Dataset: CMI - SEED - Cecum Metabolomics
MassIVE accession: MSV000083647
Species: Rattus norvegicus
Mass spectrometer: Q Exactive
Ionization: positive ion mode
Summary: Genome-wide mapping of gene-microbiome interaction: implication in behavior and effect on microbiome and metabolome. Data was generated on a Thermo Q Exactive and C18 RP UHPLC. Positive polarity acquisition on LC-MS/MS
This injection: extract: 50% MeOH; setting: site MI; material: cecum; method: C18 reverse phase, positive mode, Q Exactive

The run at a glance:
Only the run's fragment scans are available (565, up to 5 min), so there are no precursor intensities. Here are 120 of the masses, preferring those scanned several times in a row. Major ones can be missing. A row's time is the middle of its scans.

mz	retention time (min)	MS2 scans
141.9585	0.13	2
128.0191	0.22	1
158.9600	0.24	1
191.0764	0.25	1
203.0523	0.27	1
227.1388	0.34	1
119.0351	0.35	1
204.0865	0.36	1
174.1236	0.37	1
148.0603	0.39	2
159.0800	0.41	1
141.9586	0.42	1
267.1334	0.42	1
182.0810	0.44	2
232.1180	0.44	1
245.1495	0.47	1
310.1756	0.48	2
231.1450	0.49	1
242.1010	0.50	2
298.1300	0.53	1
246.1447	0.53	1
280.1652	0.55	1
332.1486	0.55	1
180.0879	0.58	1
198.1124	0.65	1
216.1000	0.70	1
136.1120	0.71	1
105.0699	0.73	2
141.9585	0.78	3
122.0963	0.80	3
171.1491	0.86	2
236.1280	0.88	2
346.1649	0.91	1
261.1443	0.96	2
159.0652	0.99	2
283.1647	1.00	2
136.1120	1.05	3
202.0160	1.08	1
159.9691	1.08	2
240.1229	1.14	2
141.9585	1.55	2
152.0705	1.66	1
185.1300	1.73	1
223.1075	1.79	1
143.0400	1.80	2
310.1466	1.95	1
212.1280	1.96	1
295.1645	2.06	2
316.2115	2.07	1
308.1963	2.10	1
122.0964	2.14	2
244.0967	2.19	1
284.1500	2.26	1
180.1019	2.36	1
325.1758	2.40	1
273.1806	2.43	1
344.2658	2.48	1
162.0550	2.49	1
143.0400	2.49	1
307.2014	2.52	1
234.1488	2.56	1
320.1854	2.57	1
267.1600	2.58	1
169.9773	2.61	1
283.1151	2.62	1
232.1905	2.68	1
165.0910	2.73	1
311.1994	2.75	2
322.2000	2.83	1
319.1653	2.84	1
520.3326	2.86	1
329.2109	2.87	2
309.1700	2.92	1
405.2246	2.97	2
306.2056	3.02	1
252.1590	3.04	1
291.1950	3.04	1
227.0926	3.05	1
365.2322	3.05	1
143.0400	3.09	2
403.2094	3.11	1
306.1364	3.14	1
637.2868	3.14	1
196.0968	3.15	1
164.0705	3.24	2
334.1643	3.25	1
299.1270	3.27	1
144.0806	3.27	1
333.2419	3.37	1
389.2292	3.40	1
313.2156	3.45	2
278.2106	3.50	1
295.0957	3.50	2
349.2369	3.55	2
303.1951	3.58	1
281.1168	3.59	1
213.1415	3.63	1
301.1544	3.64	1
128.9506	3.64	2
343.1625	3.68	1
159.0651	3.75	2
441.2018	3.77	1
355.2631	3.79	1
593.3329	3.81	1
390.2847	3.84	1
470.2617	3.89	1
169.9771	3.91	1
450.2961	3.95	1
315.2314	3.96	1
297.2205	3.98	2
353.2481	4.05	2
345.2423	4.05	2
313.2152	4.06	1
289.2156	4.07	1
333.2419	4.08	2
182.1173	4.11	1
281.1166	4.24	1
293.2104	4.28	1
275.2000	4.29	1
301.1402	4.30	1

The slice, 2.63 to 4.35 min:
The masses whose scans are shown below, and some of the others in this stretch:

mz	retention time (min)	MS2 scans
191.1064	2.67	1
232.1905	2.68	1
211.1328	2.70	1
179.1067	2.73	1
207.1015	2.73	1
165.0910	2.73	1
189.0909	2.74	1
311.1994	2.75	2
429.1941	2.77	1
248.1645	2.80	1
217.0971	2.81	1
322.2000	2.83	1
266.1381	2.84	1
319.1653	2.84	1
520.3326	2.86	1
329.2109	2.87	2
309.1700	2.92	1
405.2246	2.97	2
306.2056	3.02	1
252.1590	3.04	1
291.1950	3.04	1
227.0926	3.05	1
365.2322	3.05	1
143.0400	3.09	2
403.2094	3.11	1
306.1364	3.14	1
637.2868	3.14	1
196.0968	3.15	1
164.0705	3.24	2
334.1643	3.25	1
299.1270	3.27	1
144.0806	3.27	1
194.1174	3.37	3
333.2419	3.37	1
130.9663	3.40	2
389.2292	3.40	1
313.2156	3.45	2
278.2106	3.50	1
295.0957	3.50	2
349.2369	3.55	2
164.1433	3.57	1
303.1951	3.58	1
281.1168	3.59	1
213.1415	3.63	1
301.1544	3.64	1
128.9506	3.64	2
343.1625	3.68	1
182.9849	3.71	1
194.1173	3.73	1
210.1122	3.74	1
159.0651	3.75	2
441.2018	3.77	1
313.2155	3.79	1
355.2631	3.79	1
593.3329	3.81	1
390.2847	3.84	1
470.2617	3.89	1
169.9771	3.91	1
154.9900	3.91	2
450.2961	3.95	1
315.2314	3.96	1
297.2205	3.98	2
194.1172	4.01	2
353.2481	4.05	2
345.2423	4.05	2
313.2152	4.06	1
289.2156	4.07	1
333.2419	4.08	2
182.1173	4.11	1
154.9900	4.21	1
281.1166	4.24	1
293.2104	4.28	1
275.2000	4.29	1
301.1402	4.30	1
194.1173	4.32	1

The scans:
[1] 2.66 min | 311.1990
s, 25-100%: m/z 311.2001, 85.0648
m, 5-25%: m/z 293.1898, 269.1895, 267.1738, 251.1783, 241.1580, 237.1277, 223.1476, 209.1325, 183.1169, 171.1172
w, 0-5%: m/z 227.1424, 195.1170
The ion is C21H27O2+. (p = 0.99).
Peak formulas, by exact mass:
311.2001 precursor
293.1898 C21H25O+
269.1895 C19H25O+
267.1738 C19H23O+
251.1783 C19H23+
241.1580 C17H21O+
237.1277 C17H17O+
227.1424 C16H19O+
223.1476 C17H19+
209.1325 C16H17+
195.1170 C15H15+
183.1169 C14H15+
171.1172 C13H15+
85.0648 C5H9O+
Candidates, with the chance of each:
CC(=O)C1CC=C2C3=C(CCC21C)C1(C)CCC(=O)C=C1CC3 as [M+H]+, p=0.26
CC(=O)C1CCC2C3C=CC4=CC(=O)CCC4(C)C3C(O)CC12C as [M+H-H2O]+, p=0.09
12ss-Hydroxy-pregna-4,6-dien-3,20-dion, CC(=O)C1CCC2C3C=CC4=CC(=O)CCC4(C)C3CC(O)C12C as [M+H-H2O]+, p=0.08
none of these, p=0.57

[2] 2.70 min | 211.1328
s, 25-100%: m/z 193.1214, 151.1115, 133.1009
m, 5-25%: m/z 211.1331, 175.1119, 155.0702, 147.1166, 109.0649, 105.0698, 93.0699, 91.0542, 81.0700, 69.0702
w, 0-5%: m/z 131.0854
C12H18O3, seen as [M+H]+. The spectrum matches Jasmonic acid, CCC=CCC1C(=O)CCC1CC(=O)O (MSI level 2). Stereochemistry is not determined.
Peak formulas, by exact mass:
211.1331 precursor
193.1214 C12H17O2+
175.1119 C12H15O+
155.0702 C8H11O3+
151.1115 C10H15O+
147.1166 C11H15+
133.1009 C10H13+
131.0854 C10H11+
109.0649 C7H9O+
105.0698 C8H9+
93.0699 C7H9+
91.0542 C7H7+
81.0700 C6H9+
69.0702 C5H9+

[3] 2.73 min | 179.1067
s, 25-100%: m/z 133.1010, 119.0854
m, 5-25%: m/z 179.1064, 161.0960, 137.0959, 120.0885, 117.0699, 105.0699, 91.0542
Level 3: related to the [M+H-H2O]+ ion of 3-hydroxy-4,6-nonadienoic acid, CCC=CC=CC(O)CC(=O)O, with +C2H2 (+26.0157 Da). That gives C11H15O2+. Likely change: C2H2 more (two carbons and a double bond). The formula is firmer than the structure.
Peak formulas, by exact mass:
179.1064 precursor
161.0960 C11H13O+
137.0959 C9H13O+
133.1010 C10H13+
119.0854 C9H11+
117.0699 C9H9+
105.0699 C8H9+
91.0542 C7H7+

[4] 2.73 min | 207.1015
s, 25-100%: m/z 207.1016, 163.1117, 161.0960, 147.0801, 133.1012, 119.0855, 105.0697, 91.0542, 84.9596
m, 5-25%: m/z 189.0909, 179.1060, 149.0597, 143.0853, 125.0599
The ion is C12H15O3+. (p = 1.00).
Peak formulas, by exact mass:
207.1016 precursor
189.0909 C12H13O2+
179.1060 C11H15O2+
163.1117 C11H15O+
161.0960 C11H13O+
149.0597 C9H9O2+
147.0801 C10H11O+
143.0853 C11H11+
133.1012 C10H13+
125.0599 C7H9O2+
119.0855 C9H11+
105.0697 C8H9+
91.0542 C7H7+
Candidates for C12H14O3 [M+H]+, with the chance of each:
4-methyl-2-oxatricyclo[6.3.1.04,12]dodec-7-ene-3,9-dione, CC12CCC=C3C(=O)CCC(OC1=O)C32, p=0.08
3a,4,5,6,9,10-hexahydro-1H-benzo[d][1]benzofuran-2,8-dione, O=C1C=C2CCCC3OC(=O)CC23CC1, p=0.08
CC12CCC(=O)C1C1(C=CC(=O)O1)CC2, p=0.06
none of these, p=0.78

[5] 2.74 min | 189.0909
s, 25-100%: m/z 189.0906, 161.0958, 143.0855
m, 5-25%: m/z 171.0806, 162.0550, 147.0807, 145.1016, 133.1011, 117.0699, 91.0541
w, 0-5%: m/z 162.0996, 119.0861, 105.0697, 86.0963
The ion is C12H13O2+. (p = 1.00).
Peak formulas, by exact mass:
189.0906 precursor
171.0806 C12H11O+
161.0958 C11H13O+
147.0807 C10H11O+
145.1016 C11H13+
143.0855 C11H11+
133.1011 C10H13+
119.0861 C9H11+
117.0699 C9H9+
105.0697 C8H9+
91.0541 C7H7+
Candidates for C12H14O3 [M+H-H2O]+, with the chance of each:
7-(5-oxocyclopenten-1-yl)hept-5-ynoic acid, O=C(O)CCCC#CCC1=CCCC1=O, p=0.07
9-butylidene-8,10-dioxatricyclo[4.3.1.01,6]dec-4-en-7-one, CCCC=C1OC(=O)C23C=CCCC12O3, p=0.03
none of these, p=0.90

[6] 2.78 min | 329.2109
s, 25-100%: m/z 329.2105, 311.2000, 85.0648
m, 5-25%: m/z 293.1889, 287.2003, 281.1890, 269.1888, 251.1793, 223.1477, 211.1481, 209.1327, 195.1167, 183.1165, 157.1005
The ion is C21H29O3+. (p = 1.00).
Peak formulas, by exact mass:
329.2105 precursor
311.2000 C21H27O2+
293.1889 C21H25O+
287.2003 C19H27O2+
281.1890 C20H25O+
269.1888 C19H25O+
251.1793 C19H23+
223.1477 C17H19+
211.1481 C16H19+
209.1327 C16H17+
195.1167 C15H15+
183.1165 C14H15+
157.1005 C12H13+
85.0648 C5H9O+

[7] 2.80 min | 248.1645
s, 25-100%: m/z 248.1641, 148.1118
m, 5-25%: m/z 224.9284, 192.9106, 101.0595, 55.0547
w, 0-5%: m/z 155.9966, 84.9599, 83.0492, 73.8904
The ion is C15H22NO2+. (p = 0.95).
Peak formulas, by exact mass:
248.1641 precursor
148.1118 C10H14N+
101.0595 C5H9O2+
83.0492 C5H7O+
55.0547 C4H7+

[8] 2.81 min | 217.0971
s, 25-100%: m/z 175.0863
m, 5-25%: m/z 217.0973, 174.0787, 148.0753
Ion C12H13N2O2+; neutral C12H12N2O2, RDBE 8; structure open.
Peak formulas, by exact mass:
217.0973 precursor
175.0863 C10H11N2O+
148.0753 C9H10NO+

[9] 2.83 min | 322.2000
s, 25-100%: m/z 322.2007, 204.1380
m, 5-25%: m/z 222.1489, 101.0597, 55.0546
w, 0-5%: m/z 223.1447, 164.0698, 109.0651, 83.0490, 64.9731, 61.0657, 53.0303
The ion is C18H28NO4+. (p = 1.00).
Peak formulas, by exact mass:
322.2007 precursor
222.1489 C13H20NO2+
204.1380 C13H18NO+
164.0698 C9H10NO2+
109.0651 C7H9O+
101.0597 C5H9O2+
83.0490 C5H7O+
61.0657 C3H9O+
55.0546 C4H7+

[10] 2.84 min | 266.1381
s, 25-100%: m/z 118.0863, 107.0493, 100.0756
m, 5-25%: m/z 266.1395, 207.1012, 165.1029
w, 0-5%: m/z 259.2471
The ion is C14H20NO4+. (p = 1.00).
Peak formulas, by exact mass:
266.1395 precursor
207.1012 C12H15O3+
118.0863 C5H12NO2+
107.0493 C7H7O+
100.0756 C5H10NO+

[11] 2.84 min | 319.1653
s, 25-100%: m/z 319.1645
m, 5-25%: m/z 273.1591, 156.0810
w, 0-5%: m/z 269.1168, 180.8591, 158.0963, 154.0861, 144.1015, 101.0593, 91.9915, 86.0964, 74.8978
Level 4: C17H22N2O4 | [M+H]+.
Peak formulas, by exact mass:
319.1645 precursor
273.1591 C16H21N2O2+
158.0963 C11H12N+
156.0810 C11H10N+
154.0861 C8H12NO2+
144.1015 C7H14NO2+
101.0593 C5H9O2+
86.0964 C5H12N+

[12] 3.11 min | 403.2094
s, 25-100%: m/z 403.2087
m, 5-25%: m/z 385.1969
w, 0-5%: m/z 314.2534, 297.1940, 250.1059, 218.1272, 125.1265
Tentative composition C21H32NaO6+. (p = 0.71).
Peak formulas, by exact mass:
403.2087 precursor
385.1969 C21H30NaO5+

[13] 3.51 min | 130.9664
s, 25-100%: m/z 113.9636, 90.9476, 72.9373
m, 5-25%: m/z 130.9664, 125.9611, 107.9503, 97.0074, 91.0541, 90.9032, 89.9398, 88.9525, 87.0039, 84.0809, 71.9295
Likely inorganic or metal-containing ion. (p = 0.80)

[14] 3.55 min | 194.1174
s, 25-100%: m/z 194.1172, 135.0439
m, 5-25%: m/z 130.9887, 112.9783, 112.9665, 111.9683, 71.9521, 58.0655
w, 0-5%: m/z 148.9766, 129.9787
Likely formula C11H16NO2 ([M]+, ion C11H16NO2+). (p = 0.81).
Peak formulas, by exact mass:
194.1172 precursor
135.0439 C8H7O2+
58.0655 C3H8N+
Candidates for C11H16NO2 [M]+, with the chance of each:
(4-carboxyphenyl)methyl-trimethylazanium, C[N+](C)(C)Cc1ccc(C(=O)O)cc1, p=0.48
(3-carboxyphenyl)methyl-trimethylazanium, C[N+](C)(C)Cc1cccc(C(=O)O)c1, p=0.03
none of these, p=0.49

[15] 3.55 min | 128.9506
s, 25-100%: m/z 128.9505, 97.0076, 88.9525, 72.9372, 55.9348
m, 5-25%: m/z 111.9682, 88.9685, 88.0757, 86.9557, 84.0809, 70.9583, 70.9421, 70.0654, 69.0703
Likely inorganic or metal-containing ion. (p = 0.80)

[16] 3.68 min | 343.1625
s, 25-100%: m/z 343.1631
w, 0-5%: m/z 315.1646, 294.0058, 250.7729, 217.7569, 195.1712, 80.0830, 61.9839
The ion is C17H24N2NaO4+. This ion alone may not settle the call.

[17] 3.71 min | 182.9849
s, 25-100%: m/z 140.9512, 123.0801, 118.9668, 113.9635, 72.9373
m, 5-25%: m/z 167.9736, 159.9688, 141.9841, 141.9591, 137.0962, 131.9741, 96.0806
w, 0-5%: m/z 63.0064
Likely inorganic or metal-containing ion. (p = 0.80)

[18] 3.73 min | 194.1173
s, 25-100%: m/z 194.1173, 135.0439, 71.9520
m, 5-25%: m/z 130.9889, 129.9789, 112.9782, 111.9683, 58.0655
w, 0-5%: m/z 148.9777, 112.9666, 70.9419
Likely formula C11H16NO2 ([M]+, ion C11H16NO2+). (p = 0.81).
Peak formulas, by exact mass:
194.1173 precursor
135.0439 C8H7O2+
58.0655 C3H8N+
Candidates for C11H16NO2 [M]+, with the chance of each:
(4-carboxyphenyl)methyl-trimethylazanium, C[N+](C)(C)Cc1ccc(C(=O)O)cc1, p=0.48
(3-carboxyphenyl)methyl-trimethylazanium, C[N+](C)(C)Cc1cccc(C(=O)O)c1, p=0.03
none of these, p=0.49

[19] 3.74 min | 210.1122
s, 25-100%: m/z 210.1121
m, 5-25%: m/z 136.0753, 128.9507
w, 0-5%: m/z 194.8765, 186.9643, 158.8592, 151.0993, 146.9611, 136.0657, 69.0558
Likely formula C11H15NO3 ([M+H]+, ion C11H16NO3+).

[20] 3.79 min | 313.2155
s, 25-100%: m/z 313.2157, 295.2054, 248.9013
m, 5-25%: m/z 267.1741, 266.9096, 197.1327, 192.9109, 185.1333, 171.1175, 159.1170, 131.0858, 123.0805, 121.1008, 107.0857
Likely formula C21H28O2 ([M+H]+, ion C21H29O2+). (p = 0.75).
Peak formulas, by exact mass:
313.2157 precursor
295.2054 C21H27O+
267.1741 C19H23O+
197.1327 C15H17+
171.1175 C13H15+
159.1170 C12H15+
131.0858 C10H11+
123.0805 C8H11O+
121.1008 C9H13+
107.0857 C8H11+
Candidates for C21H28O2 [M+H]+, with the chance of each:
dydrogesterone, CC(=O)C1CCC2C3C=CC4=CC(=O)CCC4(C)C3CCC12C, p=0.13
CCC1=CC2C3CCC(=O)C3(C)CCC2C2(C)CCC(=O)C=C12, p=0.11
C=C1CC2C3CCC(=O)C3(C)CCC2C2(C)CCC(=O)C(C)=C12, p=0.07
none of these, p=0.69

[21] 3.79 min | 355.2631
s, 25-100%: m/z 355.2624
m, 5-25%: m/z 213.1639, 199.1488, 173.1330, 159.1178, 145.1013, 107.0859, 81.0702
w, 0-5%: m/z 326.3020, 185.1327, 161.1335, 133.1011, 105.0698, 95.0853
Tentative composition C24H35O2+. (p = 0.87).
Peak formulas, by exact mass:
355.2624 precursor
213.1639 C16H21+
199.1488 C15H19+
185.1327 C14H17+
173.1330 C13H17+
145.1013 C11H13+
133.1011 C10H13+
107.0859 C8H11+
105.0698 C8H9+
95.0853 C7H11+
81.0702 C6H9+

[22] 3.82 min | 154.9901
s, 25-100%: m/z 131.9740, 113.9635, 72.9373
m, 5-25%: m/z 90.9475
Likely inorganic or metal-containing ion. (p = 0.80)

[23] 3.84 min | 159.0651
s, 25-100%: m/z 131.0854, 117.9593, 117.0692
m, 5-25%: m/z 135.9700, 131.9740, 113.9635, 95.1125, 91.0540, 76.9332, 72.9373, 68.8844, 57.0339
Tentative composition C7H11O4+. The call may need more than this one scan.

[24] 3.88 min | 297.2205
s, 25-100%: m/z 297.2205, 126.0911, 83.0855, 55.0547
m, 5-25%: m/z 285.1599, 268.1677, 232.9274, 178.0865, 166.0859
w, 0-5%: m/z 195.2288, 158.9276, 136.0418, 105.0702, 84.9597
Tentative composition C21H29O+. A better scan would help confirm this. (p = 0.89).
Peak formulas, by exact mass:
297.2205 precursor
105.0702 C8H9+
83.0855 C6H11+
55.0547 C4H7+
Candidates, with the chance of each:
7-Dehydropregnenolone, CC(=O)C1CCC2C3=CC=C4CC(O)CCC4(C)C3CCC12C as [M+H-H2O]+, p=0.21
CC(=O)C1CCC2C3=CC=C4C=CCCC4(C)C3CCC12C as [M+H]+, p=0.15
none of these, p=0.64

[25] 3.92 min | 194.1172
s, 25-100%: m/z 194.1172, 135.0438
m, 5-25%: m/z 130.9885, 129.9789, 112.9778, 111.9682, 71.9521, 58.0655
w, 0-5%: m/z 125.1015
Likely formula C11H16NO2 ([M]+, ion C11H16NO2+). (p = 0.81).
Peak formulas, by exact mass:
194.1172 precursor
135.0438 C8H7O2+
58.0655 C3H8N+
Candidates for C11H16NO2 [M]+, with the chance of each:
(4-carboxyphenyl)methyl-trimethylazanium, C[N+](C)(C)Cc1ccc(C(=O)O)cc1, p=0.48
(3-carboxyphenyl)methyl-trimethylazanium, C[N+](C)(C)Cc1cccc(C(=O)O)c1, p=0.03
none of these, p=0.49

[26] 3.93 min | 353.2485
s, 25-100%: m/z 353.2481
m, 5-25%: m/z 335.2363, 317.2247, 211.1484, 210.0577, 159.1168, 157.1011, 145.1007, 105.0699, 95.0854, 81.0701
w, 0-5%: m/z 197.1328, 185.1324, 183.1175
Tentative composition C24H33O2+. (p = 0.87).
Peak formulas, by exact mass:
353.2481 precursor
335.2363 C24H31O+
317.2247 C24H29+
211.1484 C16H19+
197.1328 C15H17+
185.1324 C14H17+
183.1175 C14H15+
159.1168 C12H15+
157.1011 C12H13+
145.1007 C11H13+
105.0699 C8H9+
95.0854 C7H11+
81.0701 C6H9+

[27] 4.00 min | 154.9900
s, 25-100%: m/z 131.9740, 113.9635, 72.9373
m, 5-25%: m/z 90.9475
Likely inorganic or metal-containing ion. (p = 0.80)

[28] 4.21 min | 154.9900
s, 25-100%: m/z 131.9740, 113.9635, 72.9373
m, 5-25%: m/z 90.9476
Likely inorganic or metal-containing ion. (p = 0.80)

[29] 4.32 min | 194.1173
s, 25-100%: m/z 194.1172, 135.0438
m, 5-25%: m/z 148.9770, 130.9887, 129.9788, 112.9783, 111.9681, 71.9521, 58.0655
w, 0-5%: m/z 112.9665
Likely formula C11H16NO2 ([M]+, ion C11H16NO2+). (p = 0.81).
Peak formulas, by exact mass:
194.1172 precursor
135.0438 C8H7O2+
58.0655 C3H8N+
Candidates for C11H16NO2 [M]+, with the chance of each:
(4-carboxyphenyl)methyl-trimethylazanium, C[N+](C)(C)Cc1ccc(C(=O)O)cc1, p=0.48
(3-carboxyphenyl)methyl-trimethylazanium, C[N+](C)(C)Cc1cccc(C(=O)O)c1, p=0.03
none of these, p=0.49

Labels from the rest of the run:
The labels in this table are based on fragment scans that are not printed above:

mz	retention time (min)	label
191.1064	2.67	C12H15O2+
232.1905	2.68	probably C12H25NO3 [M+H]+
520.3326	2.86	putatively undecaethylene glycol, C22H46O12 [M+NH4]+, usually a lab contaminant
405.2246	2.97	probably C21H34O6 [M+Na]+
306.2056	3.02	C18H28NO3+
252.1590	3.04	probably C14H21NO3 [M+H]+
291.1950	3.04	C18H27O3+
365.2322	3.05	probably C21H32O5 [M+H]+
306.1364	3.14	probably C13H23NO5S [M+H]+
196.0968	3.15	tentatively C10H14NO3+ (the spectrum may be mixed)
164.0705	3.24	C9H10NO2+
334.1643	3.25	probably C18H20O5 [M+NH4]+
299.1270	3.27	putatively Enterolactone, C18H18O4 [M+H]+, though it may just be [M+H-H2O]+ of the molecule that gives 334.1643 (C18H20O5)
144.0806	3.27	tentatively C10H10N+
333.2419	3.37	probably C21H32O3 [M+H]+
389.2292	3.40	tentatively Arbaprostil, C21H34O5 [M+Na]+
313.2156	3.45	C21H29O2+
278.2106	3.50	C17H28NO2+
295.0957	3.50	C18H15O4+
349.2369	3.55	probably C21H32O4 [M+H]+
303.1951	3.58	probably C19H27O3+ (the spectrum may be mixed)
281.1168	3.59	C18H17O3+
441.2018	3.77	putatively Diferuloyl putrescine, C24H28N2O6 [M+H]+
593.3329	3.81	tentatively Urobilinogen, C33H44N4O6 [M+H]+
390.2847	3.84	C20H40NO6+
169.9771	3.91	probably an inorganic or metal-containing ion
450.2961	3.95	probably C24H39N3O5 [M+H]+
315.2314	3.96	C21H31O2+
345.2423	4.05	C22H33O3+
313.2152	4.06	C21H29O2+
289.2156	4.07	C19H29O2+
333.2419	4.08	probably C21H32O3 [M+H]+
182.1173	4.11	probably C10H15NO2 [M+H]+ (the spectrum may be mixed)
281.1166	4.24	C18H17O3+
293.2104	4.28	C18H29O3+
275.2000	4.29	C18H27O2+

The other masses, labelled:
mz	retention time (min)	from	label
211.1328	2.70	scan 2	putatively Jasmonic acid, C12H18O3 [M+H]+
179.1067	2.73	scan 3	C11H15O2+
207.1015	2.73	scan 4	C12H15O3+
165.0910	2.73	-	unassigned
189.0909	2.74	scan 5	C12H13O2+
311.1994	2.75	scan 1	C21H27O2+
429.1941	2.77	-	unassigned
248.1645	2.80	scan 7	C15H22NO2+
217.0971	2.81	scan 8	C12H13N2O2+
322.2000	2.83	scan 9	C18H28NO4+
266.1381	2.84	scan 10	C14H20NO4+
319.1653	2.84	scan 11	probably C17H22N2O4 [M+H]+
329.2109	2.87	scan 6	C21H29O3+
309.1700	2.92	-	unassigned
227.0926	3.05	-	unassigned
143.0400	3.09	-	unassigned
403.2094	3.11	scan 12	tentatively C21H32NaO6+
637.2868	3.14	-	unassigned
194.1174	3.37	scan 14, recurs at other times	probably C11H16NO2 [M]+ (perhaps background, or a peak's tail)
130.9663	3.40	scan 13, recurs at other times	probably an inorganic or metal-containing ion (perhaps background, or a peak's tail)
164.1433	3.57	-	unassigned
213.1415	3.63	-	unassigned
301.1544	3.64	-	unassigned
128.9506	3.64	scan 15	probably an inorganic or metal-containing ion
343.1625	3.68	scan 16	probably C17H24N2NaO4+
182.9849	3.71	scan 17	probably an inorganic or metal-containing ion
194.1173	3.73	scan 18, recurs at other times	probably C11H16NO2 [M]+ (perhaps background, or a peak's tail)
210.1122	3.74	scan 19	probably C11H15NO3 [M+H]+
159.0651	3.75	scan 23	tentatively C7H11O4+
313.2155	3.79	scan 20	probably C21H28O2 [M+H]+
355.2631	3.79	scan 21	tentatively C24H35O2+
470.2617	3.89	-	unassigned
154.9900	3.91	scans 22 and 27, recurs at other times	probably an inorganic or metal-containing ion (perhaps background, or a peak's tail)
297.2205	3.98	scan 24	tentatively C21H29O+
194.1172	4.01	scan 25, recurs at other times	probably C11H16NO2 [M]+ (perhaps background, or a peak's tail)
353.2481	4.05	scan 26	tentatively C24H33O2+
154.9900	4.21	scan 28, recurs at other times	probably an inorganic or metal-containing ion (perhaps background, or a peak's tail)
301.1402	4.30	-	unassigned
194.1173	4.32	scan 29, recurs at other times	probably C11H16NO2 [M]+ (perhaps background, or a peak's tail)